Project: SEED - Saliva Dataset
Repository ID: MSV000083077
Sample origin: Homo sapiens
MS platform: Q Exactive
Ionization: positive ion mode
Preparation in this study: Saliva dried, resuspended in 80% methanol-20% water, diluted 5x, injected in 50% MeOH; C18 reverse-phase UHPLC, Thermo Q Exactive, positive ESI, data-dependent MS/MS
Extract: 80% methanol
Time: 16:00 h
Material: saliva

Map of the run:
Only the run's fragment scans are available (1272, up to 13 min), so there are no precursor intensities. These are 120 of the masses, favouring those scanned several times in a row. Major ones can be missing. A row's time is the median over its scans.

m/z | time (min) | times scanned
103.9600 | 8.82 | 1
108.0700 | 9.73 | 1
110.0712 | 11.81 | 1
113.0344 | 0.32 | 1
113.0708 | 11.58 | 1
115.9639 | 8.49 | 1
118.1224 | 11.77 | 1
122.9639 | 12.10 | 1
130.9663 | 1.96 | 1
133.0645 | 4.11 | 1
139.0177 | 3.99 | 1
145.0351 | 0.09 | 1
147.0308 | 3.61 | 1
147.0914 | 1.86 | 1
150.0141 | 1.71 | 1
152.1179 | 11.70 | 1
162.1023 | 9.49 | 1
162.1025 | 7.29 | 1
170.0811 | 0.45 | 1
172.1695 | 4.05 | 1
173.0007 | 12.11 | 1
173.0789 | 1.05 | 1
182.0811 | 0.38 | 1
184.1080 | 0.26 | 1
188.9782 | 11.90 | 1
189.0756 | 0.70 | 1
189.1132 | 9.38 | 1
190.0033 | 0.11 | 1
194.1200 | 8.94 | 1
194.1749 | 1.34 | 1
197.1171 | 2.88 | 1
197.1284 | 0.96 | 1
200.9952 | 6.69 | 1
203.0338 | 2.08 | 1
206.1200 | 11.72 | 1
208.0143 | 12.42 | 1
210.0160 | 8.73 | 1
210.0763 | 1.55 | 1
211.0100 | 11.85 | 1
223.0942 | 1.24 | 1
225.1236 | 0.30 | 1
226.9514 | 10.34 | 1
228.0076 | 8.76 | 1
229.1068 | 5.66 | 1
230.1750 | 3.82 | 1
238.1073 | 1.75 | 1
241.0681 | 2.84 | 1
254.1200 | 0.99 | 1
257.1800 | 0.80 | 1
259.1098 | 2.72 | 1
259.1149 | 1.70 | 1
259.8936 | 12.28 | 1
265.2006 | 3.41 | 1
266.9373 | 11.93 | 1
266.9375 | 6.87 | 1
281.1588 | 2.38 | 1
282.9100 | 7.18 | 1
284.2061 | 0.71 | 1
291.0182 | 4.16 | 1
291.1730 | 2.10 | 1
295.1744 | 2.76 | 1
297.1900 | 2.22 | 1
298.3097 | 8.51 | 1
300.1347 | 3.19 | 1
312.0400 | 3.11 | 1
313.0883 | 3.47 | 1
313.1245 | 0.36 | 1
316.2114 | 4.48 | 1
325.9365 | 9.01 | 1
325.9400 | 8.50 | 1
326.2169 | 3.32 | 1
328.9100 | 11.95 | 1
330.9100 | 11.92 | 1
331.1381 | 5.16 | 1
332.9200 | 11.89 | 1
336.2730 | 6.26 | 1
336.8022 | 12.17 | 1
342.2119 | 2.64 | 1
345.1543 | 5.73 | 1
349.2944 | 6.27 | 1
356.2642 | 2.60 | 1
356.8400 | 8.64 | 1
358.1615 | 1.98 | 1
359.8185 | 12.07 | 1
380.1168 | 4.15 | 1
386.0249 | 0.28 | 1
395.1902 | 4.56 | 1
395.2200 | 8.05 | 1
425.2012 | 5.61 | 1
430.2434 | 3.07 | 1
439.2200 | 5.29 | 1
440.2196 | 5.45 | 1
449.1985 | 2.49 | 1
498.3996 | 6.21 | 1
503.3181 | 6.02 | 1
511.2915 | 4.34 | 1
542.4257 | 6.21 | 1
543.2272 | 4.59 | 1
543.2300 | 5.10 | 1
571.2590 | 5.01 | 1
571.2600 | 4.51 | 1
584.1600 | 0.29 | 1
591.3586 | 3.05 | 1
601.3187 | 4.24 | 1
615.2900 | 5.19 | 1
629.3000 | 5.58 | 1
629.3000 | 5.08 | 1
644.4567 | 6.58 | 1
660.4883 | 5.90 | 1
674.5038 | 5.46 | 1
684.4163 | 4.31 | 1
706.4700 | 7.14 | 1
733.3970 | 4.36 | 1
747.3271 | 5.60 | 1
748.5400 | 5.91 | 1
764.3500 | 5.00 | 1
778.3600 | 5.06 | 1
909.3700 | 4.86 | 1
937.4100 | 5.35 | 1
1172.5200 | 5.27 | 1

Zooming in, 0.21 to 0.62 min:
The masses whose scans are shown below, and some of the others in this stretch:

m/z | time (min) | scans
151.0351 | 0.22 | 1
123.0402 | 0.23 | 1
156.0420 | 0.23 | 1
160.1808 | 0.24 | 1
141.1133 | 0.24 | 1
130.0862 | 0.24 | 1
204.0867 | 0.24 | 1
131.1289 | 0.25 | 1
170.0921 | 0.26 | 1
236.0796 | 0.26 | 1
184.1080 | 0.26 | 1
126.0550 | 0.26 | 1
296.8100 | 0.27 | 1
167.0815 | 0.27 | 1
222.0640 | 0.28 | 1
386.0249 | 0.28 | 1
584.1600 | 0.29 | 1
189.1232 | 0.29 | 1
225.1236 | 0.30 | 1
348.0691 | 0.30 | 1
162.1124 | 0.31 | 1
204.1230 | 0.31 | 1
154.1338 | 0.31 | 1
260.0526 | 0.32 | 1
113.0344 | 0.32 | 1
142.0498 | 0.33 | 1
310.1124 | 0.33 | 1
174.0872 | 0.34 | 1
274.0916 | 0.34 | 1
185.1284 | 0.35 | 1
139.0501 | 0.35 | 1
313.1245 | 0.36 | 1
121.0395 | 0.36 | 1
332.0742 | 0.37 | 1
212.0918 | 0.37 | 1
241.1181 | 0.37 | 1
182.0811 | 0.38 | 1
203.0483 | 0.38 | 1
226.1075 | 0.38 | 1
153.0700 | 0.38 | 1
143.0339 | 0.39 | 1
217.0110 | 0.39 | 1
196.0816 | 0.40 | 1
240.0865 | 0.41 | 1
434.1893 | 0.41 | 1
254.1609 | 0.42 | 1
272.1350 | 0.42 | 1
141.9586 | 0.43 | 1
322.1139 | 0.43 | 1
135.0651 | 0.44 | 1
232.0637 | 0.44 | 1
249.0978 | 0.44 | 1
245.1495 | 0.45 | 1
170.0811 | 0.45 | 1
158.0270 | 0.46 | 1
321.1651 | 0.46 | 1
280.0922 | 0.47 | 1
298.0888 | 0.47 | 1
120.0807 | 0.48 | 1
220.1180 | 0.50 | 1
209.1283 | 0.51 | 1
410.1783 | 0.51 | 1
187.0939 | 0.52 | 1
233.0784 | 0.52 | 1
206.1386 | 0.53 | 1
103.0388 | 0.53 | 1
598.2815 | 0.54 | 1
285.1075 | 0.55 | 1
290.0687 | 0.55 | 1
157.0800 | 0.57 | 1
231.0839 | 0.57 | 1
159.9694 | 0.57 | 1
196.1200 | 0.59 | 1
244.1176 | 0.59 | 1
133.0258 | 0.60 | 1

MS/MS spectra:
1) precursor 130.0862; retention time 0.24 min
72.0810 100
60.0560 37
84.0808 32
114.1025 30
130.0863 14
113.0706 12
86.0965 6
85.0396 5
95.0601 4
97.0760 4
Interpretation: Ion C6H12NO2+, likely [M+H]+ of C6H11NO2; structure open. (p = 0.90).
Peak assignments:
- 72.0810 C4H10N+ (loss of C2H2O2)
- 84.0808 C5H10N+ (loss of CH2O2)
- 86.0965 C5H12N+ (loss of CO2)
- 130.0863 C6H12NO2+ (precursor)

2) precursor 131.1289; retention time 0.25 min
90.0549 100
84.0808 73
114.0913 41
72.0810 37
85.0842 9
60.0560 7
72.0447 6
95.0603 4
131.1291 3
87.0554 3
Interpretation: Ion C5H15N4+, likely [M+H]+ of C5H14N4; structure open.

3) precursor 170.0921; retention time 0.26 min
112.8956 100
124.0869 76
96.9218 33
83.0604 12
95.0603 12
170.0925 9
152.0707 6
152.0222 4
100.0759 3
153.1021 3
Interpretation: Ion C7H12N3O2+, likely [M+H]+ of C7H11N3O2; structure open. Some main peaks are unassigned, so the spectrum may be mixed.

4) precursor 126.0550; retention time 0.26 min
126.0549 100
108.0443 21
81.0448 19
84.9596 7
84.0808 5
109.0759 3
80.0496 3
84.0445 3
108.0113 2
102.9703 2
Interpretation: The ion is C6H8NO2+. May be an in-source fragment.

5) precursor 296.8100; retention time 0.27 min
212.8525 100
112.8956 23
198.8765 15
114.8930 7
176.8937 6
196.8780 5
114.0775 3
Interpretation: Reads as inorganic or metal-containing ion. (p = 0.65)

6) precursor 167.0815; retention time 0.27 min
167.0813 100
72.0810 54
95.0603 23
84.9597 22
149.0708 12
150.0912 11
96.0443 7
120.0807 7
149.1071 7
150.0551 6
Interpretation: The ion is C8H11N2O2+.

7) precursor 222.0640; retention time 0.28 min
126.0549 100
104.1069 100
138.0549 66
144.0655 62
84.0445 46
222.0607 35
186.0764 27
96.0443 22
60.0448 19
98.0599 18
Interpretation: Ion C8H13KN3O2+, likely [M+K]+ of C8H13N3O2; structure open. Another ion of the same compound would help confirm this. (p = 0.89).
Peak assignments:
- 60.0448 C2H6NO+
- 84.0445 C4H6NO+
- 96.0443 C5H6NO+
- 98.0599 C5H8NO+
- 126.0549 C6H8NO2+ (loss of C2H5KN2)
- 138.0549 C7H8NO2+ (loss of CH5KN2)

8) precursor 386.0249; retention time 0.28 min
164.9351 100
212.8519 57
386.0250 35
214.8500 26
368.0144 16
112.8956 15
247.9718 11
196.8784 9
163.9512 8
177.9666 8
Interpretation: Reads as inorganic or metal-containing ion. (p = 0.80)

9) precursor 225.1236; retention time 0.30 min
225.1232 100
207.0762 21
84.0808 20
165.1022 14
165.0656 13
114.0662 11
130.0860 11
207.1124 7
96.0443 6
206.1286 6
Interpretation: Ion formula probably C11H17N2O3+. (p = 0.86). Likely class: Carboxylic acids and derivatives.
Peak assignments:
- 84.0808 C5H10N+
- 96.0443 C5H6NO+
- 130.0860 C6H12NO2+ (loss of C5H5NO)
- 165.0656 C8H9N2O2+ (loss of C3H8O)
- 165.1022 C9H13N2O+ (loss of C2H4O2)
- 207.1124 C11H15N2O2+ (loss of H2O)
- 225.1232 C11H17N2O3+ (precursor)

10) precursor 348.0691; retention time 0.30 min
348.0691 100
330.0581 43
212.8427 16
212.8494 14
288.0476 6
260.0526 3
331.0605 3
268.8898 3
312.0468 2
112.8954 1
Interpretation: Ion formula probably C10H15N5O7P+. This scan alone may not settle the call.

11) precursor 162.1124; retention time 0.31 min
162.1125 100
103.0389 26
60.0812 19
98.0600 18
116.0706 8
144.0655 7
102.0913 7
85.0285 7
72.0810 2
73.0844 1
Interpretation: The ion is C7H16NO3+. (p = 1.00).
Peak assignments:
- 60.0812 C3H10N+
- 72.0810 C4H10N+ (loss of C3H6O3)
- 85.0285 C4H5O2+
- 98.0600 C5H8NO+
- 102.0913 C5H12NO+ (loss of C2H4O2)
- 103.0389 C4H7O3+ (loss of C3H9N)
- 116.0706 C5H10NO2+ (loss of C2H6O)
- 162.1125 C7H16NO3+ (precursor)

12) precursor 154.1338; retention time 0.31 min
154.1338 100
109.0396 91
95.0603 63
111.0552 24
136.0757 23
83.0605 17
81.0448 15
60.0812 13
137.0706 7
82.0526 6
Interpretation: Ion C8H16N3+, likely [M+H]+ of C8H15N3; structure open.

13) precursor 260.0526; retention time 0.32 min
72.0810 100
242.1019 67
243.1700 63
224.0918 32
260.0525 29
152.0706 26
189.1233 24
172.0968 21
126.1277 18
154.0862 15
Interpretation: The ion is C6H15NO8P+. This scan alone may not settle the call. Some main peaks are unassigned, so the spectrum may be mixed.

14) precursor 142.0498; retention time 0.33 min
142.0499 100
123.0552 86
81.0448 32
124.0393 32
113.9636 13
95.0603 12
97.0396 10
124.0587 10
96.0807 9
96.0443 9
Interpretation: Ion C6H8NO3+, likely [M+H]+ of C6H7NO3; structure open.

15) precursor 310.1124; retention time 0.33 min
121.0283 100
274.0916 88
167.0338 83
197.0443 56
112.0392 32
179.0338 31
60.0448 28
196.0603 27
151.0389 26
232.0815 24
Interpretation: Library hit: N-acetylneuraminate; C11H19NO9; [M+H]+; CC(O)=NC1C(O)CC(O)(C(=O)O)OC1C(O)C(O)CO. The spectrum does not separate it from Aceneuramic acid (CC(=O)NC(C(O)CC(=O)C(=O)O)C(O)C(O)C(O)CO).
Peak assignments:
- 60.0448 C2H6NO+
- 112.0392 C5H6NO2+
- 121.0283 C7H5O2+
- 151.0389 C8H7O3+
- 167.0338 C8H7O4+
- 179.0338 C9H7O4+
- 196.0603 C9H10NO4+
- 197.0443 C9H9O5+
- 232.0815 C9H14NO6+ (loss of C2H6O3)
- 274.0916 C11H16NO7+ (loss of 2 H2O)

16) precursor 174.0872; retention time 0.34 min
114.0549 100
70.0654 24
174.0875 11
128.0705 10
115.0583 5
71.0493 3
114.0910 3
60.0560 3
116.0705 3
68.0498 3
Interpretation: [M+H]+ of C6H11N3O3; best candidate, uncertain: 2-oxoarginine, N=C(N)NCCCC(=O)C(=O)O. (p = 0.68). Likely class: Carboxylic acids and derivatives.
Ranked candidates for C6H11N3O3 [M+H]+:
- 0.68 2-oxoarginine, N=C(N)NCCCC(=O)C(=O)O
- 0.32 none of these
Peak assignments:
- 70.0654 C4H8N+
- 114.0549 C5H8NO2+ (loss of CH4N2O)
- 174.0875 C6H12N3O3+ (precursor)

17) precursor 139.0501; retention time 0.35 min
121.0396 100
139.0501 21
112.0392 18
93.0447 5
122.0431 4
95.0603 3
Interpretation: [M+H]+ of C6H6N2O2, probably Urocanic acid, O=C(O)C=Cc1cnc[nH]1. (p = 0.88). Likely class: Azoles.
Ranked candidates for C6H6N2O2 [M+H]+:
- 0.88 Urocanic acid, O=C(O)C=Cc1cnc[nH]1
- 0.12 none of these
Peak assignments:
- 93.0447 C5H5N2+ (loss of CH2O2)
- 112.0392 C5H6NO2+ (loss of HCN)
- 121.0396 C6H5N2O+ (loss of H2O)
- 139.0501 C6H7N2O2+ (precursor)

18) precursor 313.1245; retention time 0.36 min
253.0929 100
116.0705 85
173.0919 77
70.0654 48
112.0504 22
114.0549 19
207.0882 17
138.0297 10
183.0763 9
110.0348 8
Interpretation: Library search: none. Ranked ion formulas (unconfirmed): C11H17N6O5+, score 0.25. Fragments with one fitting formula: 173.0919 C7H13N2O3+, 138.0297 C5H4N3O2+, 116.0705 C5H10NO2+, 114.0549 C5H8NO2+, 112.0504 C4H6N3O+, 110.0348 C4H4N3O+, 70.0654 C4H8N+. Often a marker: 70.0654 (proline immonium); isomers are possible.

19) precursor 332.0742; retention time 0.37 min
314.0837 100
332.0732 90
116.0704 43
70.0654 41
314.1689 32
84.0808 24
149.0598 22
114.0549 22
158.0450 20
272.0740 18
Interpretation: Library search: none. No formula scored well. Fragments with one fitting formula: 116.0704 C5H10NO2+, 114.0549 C5H8NO2+, 84.0808 C5H10N+, 70.0654 C4H8N+. Often a marker: 84.0808 (lysine or pipecolate immonium), 70.0654 (proline immonium); isomers are possible.

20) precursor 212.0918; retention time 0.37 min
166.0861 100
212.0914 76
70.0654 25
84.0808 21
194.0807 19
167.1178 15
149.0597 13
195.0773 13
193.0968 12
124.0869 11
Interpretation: Ion C10H14NO4+, likely [M+H]+ of C10H13NO4; structure open. (p = 0.76).
Peak assignments:
- 70.0654 C4H8N+
- 84.0808 C5H10N+
- 149.0597 C9H9O2+ (loss of CH5NO2)
- 166.0861 C9H12NO2+ (loss of CH2O2)
- 194.0807 C10H12NO3+ (loss of H2O)
- 212.0914 C10H14NO4+ (precursor)

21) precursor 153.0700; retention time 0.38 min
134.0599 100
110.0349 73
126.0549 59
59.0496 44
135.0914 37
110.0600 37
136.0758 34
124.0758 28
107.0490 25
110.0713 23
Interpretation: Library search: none. No formula scored well. Fragments with one fitting formula: 59.0496 C3H7O+.

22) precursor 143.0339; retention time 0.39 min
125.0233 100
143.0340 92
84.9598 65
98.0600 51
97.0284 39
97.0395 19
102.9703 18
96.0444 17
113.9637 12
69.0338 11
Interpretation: Ion C6H7O4+, likely [M+H]+ of C6H6O4; structure open.

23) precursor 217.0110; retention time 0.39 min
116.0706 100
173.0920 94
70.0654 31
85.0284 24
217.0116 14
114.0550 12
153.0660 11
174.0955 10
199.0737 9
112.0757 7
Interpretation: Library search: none. No formula scored well.

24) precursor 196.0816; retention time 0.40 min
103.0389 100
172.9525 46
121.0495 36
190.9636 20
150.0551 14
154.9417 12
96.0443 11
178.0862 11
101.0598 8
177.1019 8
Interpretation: Ion formula probably C6H14NO6+. (p = 0.83).
Peak assignments:
- 96.0443 C5H6NO+
- 101.0598 C5H9O2+ (loss of CH5NO4)
- 103.0389 C4H7O3+ (loss of C2H7NO3)
- 121.0495 C4H9O4+ (loss of C2H5NO2)

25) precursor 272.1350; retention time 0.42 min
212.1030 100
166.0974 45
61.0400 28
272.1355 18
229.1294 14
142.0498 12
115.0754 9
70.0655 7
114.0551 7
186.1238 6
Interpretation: Ion C10H18N5O4+, likely [M+H]+ of C10H17N5O4; structure open. (p = 0.85).
Peak assignments:
- 70.0655 C4H8N+
- 114.0551 C5H8NO2+
- 115.0754 C6H11O2+
- 142.0498 C6H8NO3+
- 166.0974 C8H12N3O+
- 186.1238 C8H16N3O2+ (loss of C2H2N2O2)
- 212.1030 C9H14N3O3+ (loss of CH4N2O)
- 229.1294 C9H17N4O3+ (loss of HNCO)
- 272.1355 C10H18N5O4+ (precursor)

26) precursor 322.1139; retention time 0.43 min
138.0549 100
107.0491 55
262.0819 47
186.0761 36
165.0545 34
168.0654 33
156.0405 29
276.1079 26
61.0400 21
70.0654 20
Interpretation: Ion formula probably C12H20NO9+. (p = 0.61).
Peak assignments:
- 70.0654 C4H8N+
- 107.0491 C7H7O+
- 138.0549 C7H8NO2+
- 165.0545 C9H9O3+
- 168.0654 C8H10NO3+
- 186.0761 C8H12NO4+
- 276.1079 C11H18NO7+ (loss of CH2O2)

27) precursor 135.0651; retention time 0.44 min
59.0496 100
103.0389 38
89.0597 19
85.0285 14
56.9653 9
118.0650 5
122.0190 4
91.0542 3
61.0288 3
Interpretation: The ion is C5H11O4+. (p = 1.00).
Peak assignments:
- 59.0496 C3H7O+ (loss of C2H4O3)
- 85.0285 C4H5O2+
- 89.0597 C4H9O2+ (loss of CH2O2)
- 103.0389 C4H7O3+ (loss of CH4O)

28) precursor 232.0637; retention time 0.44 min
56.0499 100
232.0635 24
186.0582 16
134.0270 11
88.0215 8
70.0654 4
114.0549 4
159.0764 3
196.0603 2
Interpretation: Ion formula probably C9H14NO4S+. (p = 0.90). Likely class: Carboxylic acids and derivatives.
Peak assignments:
- 56.0499 C3H6N+
- 70.0654 C4H8N+
- 88.0215 C3H6NS+
- 134.0270 C4H8NO2S+ (loss of C5H6O2)
- 186.0582 C8H12NO2S+ (loss of CH2O2)
- 232.0635 C9H14NO4S+ (precursor)

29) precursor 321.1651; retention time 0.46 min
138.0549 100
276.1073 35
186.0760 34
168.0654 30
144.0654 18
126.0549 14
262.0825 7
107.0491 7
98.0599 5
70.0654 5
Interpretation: The ion is C13H25N2O7+. (p = 1.00). Likely class: Organooxygen compounds.
Peak assignments:
- 70.0654 C4H8N+
- 98.0599 C5H8NO+
- 107.0491 C7H7O+
- 126.0549 C6H8NO2+
- 138.0549 C7H8NO2+
- 144.0654 C6H10NO3+
- 168.0654 C8H10NO3+
- 186.0760 C8H12NO4+
- 276.1073 C11H18NO7+ (loss of C2H7N)

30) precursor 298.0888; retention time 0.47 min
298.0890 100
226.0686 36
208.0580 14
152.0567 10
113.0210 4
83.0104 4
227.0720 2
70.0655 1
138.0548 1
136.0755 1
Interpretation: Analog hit: N-Acetylmuramic Acid | CC(O)=NC1C(O)OC(CO)C(O)C1OC(C)C(=O)O | [M+Na]+ | delta -18.0106 | -H2O. Ion formula C11H17NNaO7+. The scaffold is a hypothesis.
Peak assignments:
- 70.0655 C4H8N+
- 83.0104 C2H4NaO2+
- 113.0210 C3H6NaO3+
- 138.0548 C7H8NO2+
- 208.0580 C8H11NNaO4+ (loss of C3H6O3)
- 226.0686 C8H13NNaO5+ (loss of C3H4O2)
- 298.0890 C11H17NNaO7+ (precursor)

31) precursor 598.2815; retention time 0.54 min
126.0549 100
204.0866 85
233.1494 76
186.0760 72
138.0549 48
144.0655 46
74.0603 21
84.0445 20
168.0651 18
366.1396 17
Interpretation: Ion C24H44N3O14+, likely [M+H]+ of C24H43N3O14; structure open. (p = 1.00).
Ranked candidates for C24H43N3O14 [M+H]+:
- 0.08 CCC(C)C(NC(=O)C(N)C(C)OC1OC(CO)C(O)C(OC2OC(CO)C(O)C(O)C2O)C1NC(C)=O)C(=O)O (in silico)
- 0.04 CC(=O)NC1C(OC(C)C(N)C(=O)NC(CC(C)C)C(=O)O)OC(CO)C(O)C1OC1OC(CO)C(O)C(O)C1O (in silico)
- 0.88 none of these
Peak assignments:
- 74.0603 C3H8NO+
- 84.0445 C4H6NO+
- 126.0549 C6H8NO2+
- 138.0549 C7H8NO2+
- 144.0655 C6H10NO3+
- 168.0651 C8H10NO3+
- 186.0760 C8H12NO4+
- 204.0866 C8H14NO5+
- 233.1494 C10H21N2O4+
- 366.1396 C14H24NO10+

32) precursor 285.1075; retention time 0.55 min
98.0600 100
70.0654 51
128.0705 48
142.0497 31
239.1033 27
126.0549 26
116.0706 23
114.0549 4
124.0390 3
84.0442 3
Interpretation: Ion C12H17N2O6+, likely [M+H]+ of C12H16N2O6; structure open. (p = 0.94).
Ranked candidates for C12H16N2O6 [M+H]+:
- 0.29 O=C(O)C1CCCN1C(=O)C(=O)N1CCCC1C(=O)O
- 0.03 O=CN1CCCC1C(=O)N1CC(C(=O)O)CC1C(=O)O (in silico)
- 0.68 none of these
Peak assignments:
- 70.0654 C4H8N+
- 98.0600 C5H8NO+
- 114.0549 C5H8NO2+
- 116.0706 C5H10NO2+
- 126.0549 C6H8NO2+
- 128.0705 C6H10NO2+
- 142.0497 C6H8NO3+
- 239.1033 C11H15N2O4+ (loss of CH2O2)

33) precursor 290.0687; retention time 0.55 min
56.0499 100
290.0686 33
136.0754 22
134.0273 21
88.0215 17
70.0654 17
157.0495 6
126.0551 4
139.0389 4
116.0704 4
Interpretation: Ion formula probably C11H16NO6S+. Another ion of the same compound would help confirm this. (p = 0.63).
Peak assignments:
- 56.0499 C3H6N+
- 70.0654 C4H8N+
- 88.0215 C3H6NS+
- 126.0551 C6H8NO2+
- 134.0273 C4H8NO2S+
- 136.0754 C8H10NO+
- 139.0389 C7H7O3+
- 157.0495 C7H9O4+
- 290.0686 C11H16NO6S+ (precursor)

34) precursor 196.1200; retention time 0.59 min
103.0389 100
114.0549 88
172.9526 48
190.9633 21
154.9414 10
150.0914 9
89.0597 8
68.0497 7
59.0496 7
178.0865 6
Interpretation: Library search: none. No formula scored well. Fragments with one fitting formula: 150.0914 C9H12NO+, 59.0496 C3H7O+.

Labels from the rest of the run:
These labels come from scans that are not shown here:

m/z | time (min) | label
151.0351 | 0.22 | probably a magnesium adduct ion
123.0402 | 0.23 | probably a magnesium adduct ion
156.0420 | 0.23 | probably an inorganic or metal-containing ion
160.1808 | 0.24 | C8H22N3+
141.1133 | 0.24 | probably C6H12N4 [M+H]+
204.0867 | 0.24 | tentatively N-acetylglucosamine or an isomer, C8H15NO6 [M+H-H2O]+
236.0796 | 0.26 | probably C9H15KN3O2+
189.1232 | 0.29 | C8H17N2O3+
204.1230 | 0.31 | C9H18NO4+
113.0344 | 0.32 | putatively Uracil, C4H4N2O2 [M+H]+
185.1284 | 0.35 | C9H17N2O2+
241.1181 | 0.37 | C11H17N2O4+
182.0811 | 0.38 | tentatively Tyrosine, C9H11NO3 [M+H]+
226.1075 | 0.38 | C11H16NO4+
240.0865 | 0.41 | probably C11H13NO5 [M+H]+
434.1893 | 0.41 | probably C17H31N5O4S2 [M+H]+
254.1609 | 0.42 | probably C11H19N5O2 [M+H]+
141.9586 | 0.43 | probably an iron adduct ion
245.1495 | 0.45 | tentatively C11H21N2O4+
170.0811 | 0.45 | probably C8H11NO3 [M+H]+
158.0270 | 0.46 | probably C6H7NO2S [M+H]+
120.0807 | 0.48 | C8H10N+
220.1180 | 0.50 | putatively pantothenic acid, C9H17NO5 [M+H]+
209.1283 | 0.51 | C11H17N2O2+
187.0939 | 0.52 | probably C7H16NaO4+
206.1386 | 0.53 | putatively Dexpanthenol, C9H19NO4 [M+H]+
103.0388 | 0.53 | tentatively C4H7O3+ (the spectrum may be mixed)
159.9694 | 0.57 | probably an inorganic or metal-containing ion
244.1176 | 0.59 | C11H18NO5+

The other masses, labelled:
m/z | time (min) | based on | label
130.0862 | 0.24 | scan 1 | probably C6H11NO2 [M+H]+
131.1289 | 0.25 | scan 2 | probably C5H14N4 [M+H]+
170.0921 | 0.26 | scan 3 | probably C7H11N3O2 [M+H]+ (the spectrum may be mixed)
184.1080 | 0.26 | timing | probably [M+H]+ of the molecule that gives 222.0640 (C8H13N3O2)
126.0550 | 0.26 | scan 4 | probably C6H8NO2+
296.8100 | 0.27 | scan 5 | probably an inorganic or metal-containing ion
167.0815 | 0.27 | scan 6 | probably C8H11N2O2+
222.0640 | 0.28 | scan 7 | probably C8H13N3O2 [M+K]+
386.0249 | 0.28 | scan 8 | probably an inorganic or metal-containing ion
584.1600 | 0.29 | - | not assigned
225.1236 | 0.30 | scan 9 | tentatively C11H17N2O3+
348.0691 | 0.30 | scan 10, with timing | tentatively C10H15N5O7P+, though it may just be [M+K]+ of the molecule that gives 310.1124 (putatively N-acetylneuraminate or an isomer)
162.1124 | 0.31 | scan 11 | C7H16NO3+
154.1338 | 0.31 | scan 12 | probably C8H15N3 [M+H]+
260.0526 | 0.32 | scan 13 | probably C6H15NO8P+ (the spectrum may be mixed)
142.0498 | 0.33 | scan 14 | probably C6H7NO3 [M+H]+
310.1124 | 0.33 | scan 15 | putatively N-acetylneuraminate or an isomer, C11H19NO9 [M+H]+
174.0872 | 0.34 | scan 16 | tentatively 2-oxoarginine, C6H11N3O3 [M+H]+
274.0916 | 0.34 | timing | probably [M+H-2H2O]+ of the molecule that gives 310.1124 (putatively N-acetylneuraminate or an isomer)
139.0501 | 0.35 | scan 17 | likely Urocanic acid, C6H6N2O2 [M+H]+
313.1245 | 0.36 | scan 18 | not assigned
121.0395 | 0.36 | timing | probably [M+H-H2O]+ of the molecule that gives 139.0501 (likely Urocanic acid)
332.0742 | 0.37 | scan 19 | not assigned
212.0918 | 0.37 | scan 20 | probably C10H13NO4 [M+H]+
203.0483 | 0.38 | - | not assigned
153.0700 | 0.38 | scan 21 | not assigned
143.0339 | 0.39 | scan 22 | probably C6H6O4 [M+H]+
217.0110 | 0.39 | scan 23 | not assigned
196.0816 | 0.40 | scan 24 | tentatively C6H14NO6+
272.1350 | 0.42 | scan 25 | probably C10H17N5O4 [M+H]+
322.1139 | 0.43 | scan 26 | tentatively C12H20NO9+
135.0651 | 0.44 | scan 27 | C5H11O4+
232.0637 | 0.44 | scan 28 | tentatively C9H14NO4S+
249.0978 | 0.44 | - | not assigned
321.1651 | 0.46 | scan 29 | C13H25N2O7+
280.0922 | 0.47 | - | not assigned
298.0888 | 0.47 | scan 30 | C11H17NNaO7+
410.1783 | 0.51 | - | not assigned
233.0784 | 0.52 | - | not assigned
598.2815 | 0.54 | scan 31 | probably C24H43N3O14 [M+H]+
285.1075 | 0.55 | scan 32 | probably C12H16N2O6 [M+H]+
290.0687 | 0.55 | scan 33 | tentatively C11H16NO6S+
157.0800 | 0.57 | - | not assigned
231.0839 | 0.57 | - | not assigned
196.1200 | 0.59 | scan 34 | not assigned
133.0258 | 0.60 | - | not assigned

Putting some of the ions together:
- At 0.28 min, 2 masses probably come from one molecule, C8H13N3O2: 222.0640 [M+K]+ and 184.1080 [M+H]+.
- At 0.33 min, 2 masses probably come from one molecule, putatively N-acetylneuraminate or an isomer (C11H19NO9): 310.1124 [M+H]+ and 274.0916 [M+H-2H2O]+.
- At 0.35 min, 2 masses probably come from one molecule, likely Urocanic acid (C6H6N2O2): 139.0501 [M+H]+ and 121.0395 [M+H-H2O]+.